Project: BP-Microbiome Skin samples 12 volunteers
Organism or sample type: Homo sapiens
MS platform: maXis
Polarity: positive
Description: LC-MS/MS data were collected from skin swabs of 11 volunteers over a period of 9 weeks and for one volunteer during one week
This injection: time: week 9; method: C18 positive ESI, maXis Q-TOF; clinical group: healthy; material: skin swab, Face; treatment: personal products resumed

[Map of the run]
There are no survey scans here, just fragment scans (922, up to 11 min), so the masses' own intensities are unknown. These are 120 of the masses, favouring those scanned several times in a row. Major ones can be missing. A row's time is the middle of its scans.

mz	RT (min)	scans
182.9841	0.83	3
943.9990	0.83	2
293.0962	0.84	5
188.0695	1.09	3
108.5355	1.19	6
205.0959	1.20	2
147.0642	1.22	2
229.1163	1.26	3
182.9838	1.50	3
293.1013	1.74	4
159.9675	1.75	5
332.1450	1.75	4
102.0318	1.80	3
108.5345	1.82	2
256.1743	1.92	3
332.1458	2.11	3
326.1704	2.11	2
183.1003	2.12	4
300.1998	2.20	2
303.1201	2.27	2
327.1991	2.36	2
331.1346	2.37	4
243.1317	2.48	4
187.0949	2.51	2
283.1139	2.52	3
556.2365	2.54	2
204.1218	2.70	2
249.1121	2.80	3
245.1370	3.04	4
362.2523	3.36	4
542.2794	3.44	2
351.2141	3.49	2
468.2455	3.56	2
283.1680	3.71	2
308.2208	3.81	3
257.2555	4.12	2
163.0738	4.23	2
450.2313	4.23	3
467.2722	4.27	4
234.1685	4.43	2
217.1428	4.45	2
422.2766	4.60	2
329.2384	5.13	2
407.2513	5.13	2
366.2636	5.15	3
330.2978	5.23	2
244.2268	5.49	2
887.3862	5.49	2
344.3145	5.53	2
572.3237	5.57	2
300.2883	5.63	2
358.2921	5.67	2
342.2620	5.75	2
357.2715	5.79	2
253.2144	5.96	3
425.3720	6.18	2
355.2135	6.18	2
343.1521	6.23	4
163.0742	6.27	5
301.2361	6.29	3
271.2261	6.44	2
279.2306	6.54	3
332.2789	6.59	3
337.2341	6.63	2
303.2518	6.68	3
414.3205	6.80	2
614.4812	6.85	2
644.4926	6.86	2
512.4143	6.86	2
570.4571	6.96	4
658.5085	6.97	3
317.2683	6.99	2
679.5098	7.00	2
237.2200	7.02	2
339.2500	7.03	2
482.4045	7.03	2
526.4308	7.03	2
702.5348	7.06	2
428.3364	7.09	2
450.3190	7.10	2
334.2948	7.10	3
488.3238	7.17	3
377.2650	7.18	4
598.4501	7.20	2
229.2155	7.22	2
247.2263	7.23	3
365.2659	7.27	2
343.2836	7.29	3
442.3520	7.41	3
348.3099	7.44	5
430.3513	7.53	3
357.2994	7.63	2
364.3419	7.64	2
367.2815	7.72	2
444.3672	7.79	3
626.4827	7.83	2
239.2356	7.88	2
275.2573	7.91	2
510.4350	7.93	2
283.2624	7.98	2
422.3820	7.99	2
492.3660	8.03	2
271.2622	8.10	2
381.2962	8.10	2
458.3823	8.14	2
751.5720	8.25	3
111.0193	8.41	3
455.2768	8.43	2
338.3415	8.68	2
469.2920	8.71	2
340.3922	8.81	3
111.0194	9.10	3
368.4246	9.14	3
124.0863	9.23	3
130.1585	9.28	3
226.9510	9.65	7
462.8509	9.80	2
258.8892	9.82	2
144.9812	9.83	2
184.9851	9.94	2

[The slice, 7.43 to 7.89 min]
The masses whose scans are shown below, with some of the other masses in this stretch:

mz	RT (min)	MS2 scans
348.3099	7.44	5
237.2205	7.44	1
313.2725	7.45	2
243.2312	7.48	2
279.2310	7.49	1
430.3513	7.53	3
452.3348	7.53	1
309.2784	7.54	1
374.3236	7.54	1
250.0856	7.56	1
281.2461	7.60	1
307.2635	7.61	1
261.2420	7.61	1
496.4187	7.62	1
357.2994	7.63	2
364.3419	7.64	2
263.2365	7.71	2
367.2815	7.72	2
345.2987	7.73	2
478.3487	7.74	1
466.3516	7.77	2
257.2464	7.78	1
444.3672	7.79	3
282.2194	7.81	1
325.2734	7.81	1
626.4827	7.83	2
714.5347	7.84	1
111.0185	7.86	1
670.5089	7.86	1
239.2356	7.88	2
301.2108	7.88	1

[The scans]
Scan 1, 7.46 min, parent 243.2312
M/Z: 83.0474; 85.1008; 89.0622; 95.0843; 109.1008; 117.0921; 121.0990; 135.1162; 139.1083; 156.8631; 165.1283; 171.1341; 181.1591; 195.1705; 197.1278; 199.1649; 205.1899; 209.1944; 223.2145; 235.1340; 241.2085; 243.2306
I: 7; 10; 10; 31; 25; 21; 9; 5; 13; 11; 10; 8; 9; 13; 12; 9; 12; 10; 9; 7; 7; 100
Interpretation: C15H31O2+; most likely C15H30O2 as [M+H]+. No structure assigned.

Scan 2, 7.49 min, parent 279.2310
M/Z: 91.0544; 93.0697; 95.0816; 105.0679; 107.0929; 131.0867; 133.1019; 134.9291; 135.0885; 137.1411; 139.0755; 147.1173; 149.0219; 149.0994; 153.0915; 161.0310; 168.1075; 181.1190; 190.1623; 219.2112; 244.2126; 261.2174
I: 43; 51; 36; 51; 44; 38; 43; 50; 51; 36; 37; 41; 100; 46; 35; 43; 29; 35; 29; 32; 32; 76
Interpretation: Losses from the precursor: C2H4O2 to 219.2112. Low-mass fragments fit 147.1173 C11H15+, 133.1019 C10H13+, 93.0697 C7H9+, 91.0544 C7H7+.

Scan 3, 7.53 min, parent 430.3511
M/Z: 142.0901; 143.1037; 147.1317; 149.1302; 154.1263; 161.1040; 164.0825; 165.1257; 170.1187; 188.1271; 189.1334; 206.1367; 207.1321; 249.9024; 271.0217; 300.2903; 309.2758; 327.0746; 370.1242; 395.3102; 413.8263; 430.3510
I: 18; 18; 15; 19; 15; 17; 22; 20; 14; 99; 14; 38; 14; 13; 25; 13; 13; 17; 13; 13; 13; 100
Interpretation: Ion formula C24H48NO5+; adduct and structure open. This scan alone may not settle the call.

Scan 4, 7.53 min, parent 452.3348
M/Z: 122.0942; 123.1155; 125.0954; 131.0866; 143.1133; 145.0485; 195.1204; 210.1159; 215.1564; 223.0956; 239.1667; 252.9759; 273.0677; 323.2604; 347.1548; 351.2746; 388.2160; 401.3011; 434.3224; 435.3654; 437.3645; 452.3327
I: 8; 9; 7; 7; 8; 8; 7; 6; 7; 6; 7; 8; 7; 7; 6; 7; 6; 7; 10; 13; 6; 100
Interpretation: Ion formula C24H47NNaO5+; adduct and structure open. Another ion of the same compound would help confirm this.

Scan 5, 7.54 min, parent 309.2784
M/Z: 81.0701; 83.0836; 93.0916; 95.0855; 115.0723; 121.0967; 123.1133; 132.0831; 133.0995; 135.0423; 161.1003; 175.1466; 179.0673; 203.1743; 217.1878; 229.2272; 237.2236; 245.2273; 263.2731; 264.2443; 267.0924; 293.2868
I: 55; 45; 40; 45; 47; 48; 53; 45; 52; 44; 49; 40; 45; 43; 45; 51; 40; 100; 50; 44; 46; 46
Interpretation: Ion formula probably C20H37O2+. Some main peaks are unassigned, so the spectrum may be mixed.

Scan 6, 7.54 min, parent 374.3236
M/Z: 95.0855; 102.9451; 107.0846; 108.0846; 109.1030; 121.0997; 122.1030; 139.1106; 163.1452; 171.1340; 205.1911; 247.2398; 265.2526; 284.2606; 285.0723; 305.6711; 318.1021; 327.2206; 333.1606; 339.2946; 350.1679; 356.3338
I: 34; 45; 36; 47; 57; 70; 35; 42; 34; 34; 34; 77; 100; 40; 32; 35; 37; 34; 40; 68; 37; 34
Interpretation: Ion formula C21H44NO4+; adduct and structure open. This scan alone may not settle the call. Some main peaks are unassigned, so the spectrum may be mixed.

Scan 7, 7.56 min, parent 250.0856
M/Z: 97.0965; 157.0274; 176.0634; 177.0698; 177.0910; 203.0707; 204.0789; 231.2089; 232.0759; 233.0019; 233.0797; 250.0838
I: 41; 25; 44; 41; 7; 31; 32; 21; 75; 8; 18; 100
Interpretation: C16H12NO2+; most likely C16H11NO2 as [M+H]+. No structure assigned.
Fragment ions:
m/z 177.0698 C14H9+ loss of C2H3NO2
m/z 204.0789 C15H10N+ loss of CH2O2
m/z 232.0759 C16H10NO+ loss of H2O
m/z 250.0838 precursor
Possible structures for C16H11NO2 [M+H]+ (probability):
2-Cyano-3,3-diphenylacrylic acid, N#CC(C(=O)O)=C(c1ccccc1)c1ccccc1, p=0.18
O=C1C(=CNc2ccccc2)C(=O)c2ccccc21 (in silico), p=0.04
not listed, p=0.78

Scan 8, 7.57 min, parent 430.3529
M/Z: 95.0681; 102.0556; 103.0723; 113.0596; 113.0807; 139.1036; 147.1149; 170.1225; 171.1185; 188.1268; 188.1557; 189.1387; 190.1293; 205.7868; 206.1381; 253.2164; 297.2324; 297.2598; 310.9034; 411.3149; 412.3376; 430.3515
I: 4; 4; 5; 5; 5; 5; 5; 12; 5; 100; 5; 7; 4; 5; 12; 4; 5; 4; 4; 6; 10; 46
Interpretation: C24H48NO5+; most likely C24H47NO5 as [M+H]+. No structure assigned. Class: Fatty Acyls. This scan alone may not settle the call.
Fragment ions:
m/z 102.0556 C4H8NO2+
m/z 113.0596 C6H9O2+
m/z 188.1268 C9H18NO3+
m/z 206.1381 C9H20NO4+
m/z 253.2164 C16H29O2+
m/z 297.2598 C22H33+
m/z 430.3515 precursor

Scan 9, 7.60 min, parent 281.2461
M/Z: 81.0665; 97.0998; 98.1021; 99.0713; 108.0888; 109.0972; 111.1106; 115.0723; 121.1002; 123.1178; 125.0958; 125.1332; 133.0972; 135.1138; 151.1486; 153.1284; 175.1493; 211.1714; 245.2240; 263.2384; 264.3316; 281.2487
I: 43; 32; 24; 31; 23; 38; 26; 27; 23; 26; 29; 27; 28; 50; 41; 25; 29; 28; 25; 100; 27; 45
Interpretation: Ion formula probably C18H33O2+. Some main peaks are unassigned, so the spectrum may be mixed.

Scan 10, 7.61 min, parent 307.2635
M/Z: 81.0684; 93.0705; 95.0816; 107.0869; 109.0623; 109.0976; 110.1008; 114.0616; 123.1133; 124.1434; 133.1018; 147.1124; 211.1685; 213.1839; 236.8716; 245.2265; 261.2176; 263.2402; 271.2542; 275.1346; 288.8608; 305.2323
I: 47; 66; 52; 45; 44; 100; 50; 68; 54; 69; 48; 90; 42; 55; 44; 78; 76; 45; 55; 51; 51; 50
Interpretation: Ion formula C20H35O2+; adduct and structure open. Some main peaks are unassigned, so the spectrum may be mixed.

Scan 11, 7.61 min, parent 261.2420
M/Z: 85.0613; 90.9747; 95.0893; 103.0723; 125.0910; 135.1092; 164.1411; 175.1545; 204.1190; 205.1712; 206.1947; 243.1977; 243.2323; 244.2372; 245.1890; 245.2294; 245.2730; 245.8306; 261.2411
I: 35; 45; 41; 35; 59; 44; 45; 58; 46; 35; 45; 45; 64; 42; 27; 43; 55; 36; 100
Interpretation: Ion formula probably C15H33O3+. Another ion of the same compound would help confirm this. Some main peaks are unassigned, so the spectrum may be mixed.

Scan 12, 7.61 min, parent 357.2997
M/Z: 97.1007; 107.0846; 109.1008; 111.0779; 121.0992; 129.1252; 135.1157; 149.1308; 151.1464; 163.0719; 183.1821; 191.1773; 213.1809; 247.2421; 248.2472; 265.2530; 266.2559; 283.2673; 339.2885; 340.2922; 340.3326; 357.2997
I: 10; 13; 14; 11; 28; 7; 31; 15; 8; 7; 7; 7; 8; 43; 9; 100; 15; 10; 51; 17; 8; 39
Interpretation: C21H41O4+; most likely C21H40O4 as [M+H]+. No structure assigned. Class: Glycerolipids. This scan alone may not settle the call.
Fragment ions:
m/z 97.1007 C7H13+
m/z 107.0846 C8H11+
m/z 109.1008 C8H13+
m/z 135.1157 C10H15+
m/z 247.2421 C18H31+
m/z 265.2530 C18H33O+ loss of C3H8O3
m/z 339.2885 C21H39O3+ loss of H2O
m/z 357.2997 precursor

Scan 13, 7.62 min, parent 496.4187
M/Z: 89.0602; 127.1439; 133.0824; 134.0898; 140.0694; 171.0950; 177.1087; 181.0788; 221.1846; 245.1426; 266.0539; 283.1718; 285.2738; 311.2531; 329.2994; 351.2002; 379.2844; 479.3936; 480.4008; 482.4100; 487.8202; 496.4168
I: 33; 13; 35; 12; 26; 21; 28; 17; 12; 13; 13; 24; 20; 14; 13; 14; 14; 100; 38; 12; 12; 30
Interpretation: Ion formula probably C26H58NO7+. This scan alone may not settle the call. Some main peaks are unassigned, so the spectrum may be mixed.

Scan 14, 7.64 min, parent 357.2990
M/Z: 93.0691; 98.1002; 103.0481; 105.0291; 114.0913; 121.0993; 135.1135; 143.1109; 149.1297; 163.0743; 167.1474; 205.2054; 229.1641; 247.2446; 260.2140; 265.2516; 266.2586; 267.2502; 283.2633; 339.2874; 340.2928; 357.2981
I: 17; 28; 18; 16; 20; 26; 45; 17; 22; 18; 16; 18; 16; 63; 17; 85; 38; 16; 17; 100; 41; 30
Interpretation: Ion formula C21H41O4+; adduct and structure open. Some main peaks are unassigned, so the spectrum may be mixed.

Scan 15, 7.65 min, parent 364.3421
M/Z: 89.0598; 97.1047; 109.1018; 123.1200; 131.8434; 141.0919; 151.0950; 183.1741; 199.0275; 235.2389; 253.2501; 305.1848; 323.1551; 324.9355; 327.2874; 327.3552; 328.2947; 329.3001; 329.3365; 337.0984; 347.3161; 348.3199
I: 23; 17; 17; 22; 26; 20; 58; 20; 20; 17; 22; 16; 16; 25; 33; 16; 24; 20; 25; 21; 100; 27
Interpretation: Ion formula probably C20H46NO4+. This scan alone may not settle the call. Some main peaks are unassigned, so the spectrum may be mixed.

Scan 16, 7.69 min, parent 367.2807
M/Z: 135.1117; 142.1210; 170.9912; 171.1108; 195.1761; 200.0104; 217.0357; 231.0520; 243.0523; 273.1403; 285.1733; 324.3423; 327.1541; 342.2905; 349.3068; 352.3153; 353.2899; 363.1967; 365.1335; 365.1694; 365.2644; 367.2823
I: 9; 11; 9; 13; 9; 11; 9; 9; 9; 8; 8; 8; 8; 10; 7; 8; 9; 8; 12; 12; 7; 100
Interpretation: Ion formula probably C20H40NaO4+. Another ion of the same compound would help confirm this.

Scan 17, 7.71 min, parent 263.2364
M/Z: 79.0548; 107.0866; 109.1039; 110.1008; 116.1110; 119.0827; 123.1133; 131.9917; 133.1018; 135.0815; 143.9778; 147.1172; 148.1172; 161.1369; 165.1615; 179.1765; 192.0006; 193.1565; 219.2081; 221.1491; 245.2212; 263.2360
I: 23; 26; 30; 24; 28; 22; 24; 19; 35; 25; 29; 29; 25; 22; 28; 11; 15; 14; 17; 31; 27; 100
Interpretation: Ion formula C18H31O+; adduct and structure open. Some main peaks are unassigned, so the spectrum may be mixed.

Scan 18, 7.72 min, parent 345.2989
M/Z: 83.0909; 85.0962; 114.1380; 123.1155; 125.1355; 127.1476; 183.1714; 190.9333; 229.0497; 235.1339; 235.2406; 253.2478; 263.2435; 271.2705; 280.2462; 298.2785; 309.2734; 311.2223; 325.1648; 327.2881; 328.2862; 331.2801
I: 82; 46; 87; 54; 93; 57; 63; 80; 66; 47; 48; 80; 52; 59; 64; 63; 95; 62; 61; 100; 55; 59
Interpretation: Ion formula probably C20H41O4+. Some main peaks are unassigned, so the spectrum may be mixed.

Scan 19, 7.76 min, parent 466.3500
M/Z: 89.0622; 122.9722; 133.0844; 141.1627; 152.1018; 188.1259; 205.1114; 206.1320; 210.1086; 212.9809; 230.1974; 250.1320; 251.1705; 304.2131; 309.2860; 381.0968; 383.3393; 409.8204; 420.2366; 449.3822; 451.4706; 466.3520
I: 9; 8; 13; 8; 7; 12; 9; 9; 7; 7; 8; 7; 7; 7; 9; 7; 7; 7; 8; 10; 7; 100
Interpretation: Ion formula probably C25H49NNaO5+. Another ion of the same compound would help confirm this.

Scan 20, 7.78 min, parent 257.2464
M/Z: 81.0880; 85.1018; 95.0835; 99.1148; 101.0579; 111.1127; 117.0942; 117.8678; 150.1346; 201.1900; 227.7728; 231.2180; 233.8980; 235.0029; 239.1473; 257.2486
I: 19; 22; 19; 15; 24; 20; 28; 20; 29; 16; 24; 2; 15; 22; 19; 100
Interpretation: Ion formula C16H33O2+; adduct and structure open. This scan alone may not settle the call. Some main peaks are unassigned, so the spectrum may be mixed.

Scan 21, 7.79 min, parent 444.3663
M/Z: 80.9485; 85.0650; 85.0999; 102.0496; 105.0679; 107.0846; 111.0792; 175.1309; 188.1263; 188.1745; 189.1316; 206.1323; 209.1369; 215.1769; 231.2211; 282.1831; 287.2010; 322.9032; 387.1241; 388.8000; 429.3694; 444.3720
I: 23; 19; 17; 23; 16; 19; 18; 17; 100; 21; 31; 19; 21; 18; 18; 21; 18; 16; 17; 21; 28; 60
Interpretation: Ion formula probably C25H50NO5+. This scan alone may not settle the call. Some main peaks are unassigned, so the spectrum may be mixed.

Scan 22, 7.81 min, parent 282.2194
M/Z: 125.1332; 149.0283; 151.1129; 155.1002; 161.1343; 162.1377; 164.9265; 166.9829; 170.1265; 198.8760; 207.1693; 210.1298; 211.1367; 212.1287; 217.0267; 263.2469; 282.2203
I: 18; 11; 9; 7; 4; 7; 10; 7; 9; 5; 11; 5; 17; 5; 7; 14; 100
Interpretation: Low-mass fragments fit 151.1129 C10H15O+, 125.1332 C9H17+.

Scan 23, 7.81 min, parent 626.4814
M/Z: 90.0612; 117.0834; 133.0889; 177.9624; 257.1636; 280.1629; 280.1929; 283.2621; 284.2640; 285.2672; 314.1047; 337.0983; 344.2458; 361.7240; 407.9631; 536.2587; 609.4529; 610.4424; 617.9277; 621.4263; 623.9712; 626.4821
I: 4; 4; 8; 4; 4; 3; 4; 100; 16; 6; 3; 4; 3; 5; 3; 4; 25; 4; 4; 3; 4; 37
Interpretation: [M+NH4]+ of C32H64O10; a weak lead is CCCCCCCCCCCCCCCC(=O)OCCOCCOCCOCCOCCOCCOCCOCCO or something close to it.
Fragment ions:
m/z 283.2621 C18H35O2+
m/z 609.4529 C32H65O10+ loss of NH3
m/z 626.4821 precursor

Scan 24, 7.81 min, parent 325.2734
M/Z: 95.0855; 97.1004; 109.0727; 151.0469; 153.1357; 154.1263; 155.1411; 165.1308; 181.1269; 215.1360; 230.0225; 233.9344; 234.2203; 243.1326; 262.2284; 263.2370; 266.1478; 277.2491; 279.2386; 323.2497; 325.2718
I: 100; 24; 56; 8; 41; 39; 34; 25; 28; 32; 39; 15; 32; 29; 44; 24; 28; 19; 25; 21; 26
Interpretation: Ion formula probably C20H37O3+. This scan alone may not settle the call. Some main peaks are unassigned, so the spectrum may be mixed.

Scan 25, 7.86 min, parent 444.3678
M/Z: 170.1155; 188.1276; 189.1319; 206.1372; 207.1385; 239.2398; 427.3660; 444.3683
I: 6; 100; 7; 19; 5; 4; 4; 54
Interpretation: C25H50NO5+; most likely C25H49NO5 as [M+H]+. No structure assigned. Class: Fatty Acyls.
Fragment ions:
m/z 188.1276 C9H18NO3+
m/z 206.1372 C9H20NO4+
m/z 444.3683 precursor
Possible structures for C25H49NO5 [M+H]+ (probability):
CCCCCCCCCCCCCCCC(=O)OCCCNC(=O)C(O)C(C)(C)CO (in silico), p=0.21
CCCCCCCCCCCCCCCC(=O)OCC(C)(C)C(O)C(=O)NCCCO, p=0.06
not listed, p=0.73

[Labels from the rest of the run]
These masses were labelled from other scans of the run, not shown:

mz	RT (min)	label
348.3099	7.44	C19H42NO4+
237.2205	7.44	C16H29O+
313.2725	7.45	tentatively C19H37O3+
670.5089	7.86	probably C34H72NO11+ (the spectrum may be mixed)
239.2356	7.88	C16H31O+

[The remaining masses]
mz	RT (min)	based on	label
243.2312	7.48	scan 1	probably C15H30O2 [M+H]+
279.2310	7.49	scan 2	unknown
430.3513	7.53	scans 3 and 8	probably C24H47NO5 [M+H]+
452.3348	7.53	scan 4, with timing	probably [M+Na]+ of the molecule that gives 430.3513 (C24H47NO5)
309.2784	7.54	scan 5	tentatively C20H37O2+ (the spectrum may be mixed)
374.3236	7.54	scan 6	probably C21H44NO4+ (the spectrum may be mixed)
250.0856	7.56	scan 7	probably C16H11NO2 [M+H]+
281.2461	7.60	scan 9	tentatively C18H33O2+ (the spectrum may be mixed)
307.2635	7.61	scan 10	probably C20H35O2+ (the spectrum may be mixed)
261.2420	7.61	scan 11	tentatively C15H33O3+ (the spectrum may be mixed)
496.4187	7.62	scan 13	tentatively C26H58NO7+ (the spectrum may be mixed)
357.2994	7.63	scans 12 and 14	probably C21H40O4 [M+H]+
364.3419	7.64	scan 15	tentatively C20H46NO4+ (the spectrum may be mixed)
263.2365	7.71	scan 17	probably C18H31O+ (the spectrum may be mixed)
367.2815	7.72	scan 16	tentatively C20H40NaO4+
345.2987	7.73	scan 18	tentatively C20H41O4+ (the spectrum may be mixed)
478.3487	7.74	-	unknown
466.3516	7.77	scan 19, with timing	probably [M+Na]+ of the molecule that gives 444.3672 (C25H49NO5)
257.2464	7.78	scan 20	probably C16H33O2+ (the spectrum may be mixed)
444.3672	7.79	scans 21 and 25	probably C25H49NO5 [M+H]+
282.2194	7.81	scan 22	unknown
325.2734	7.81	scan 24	tentatively C20H37O3+ (the spectrum may be mixed)
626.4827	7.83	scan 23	tentatively CCCCCCCCCCCCCCCC(=O)OCCOCCOCCOCCOCCOCCOCCOCCO or an isomer, C32H64O10 [M+NH4]+, usually a lab contaminant
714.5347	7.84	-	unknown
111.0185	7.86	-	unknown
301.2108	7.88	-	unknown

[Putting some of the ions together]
- At 7.53 min, 2 masses probably come from one molecule, C24H47NO5: 430.3513 [M+H]+ and 452.3348 [M+Na]+.
- At 7.79 min, 2 masses probably come from one molecule, C25H49NO5: 444.3672 [M+H]+ and 466.3516 [M+Na]+.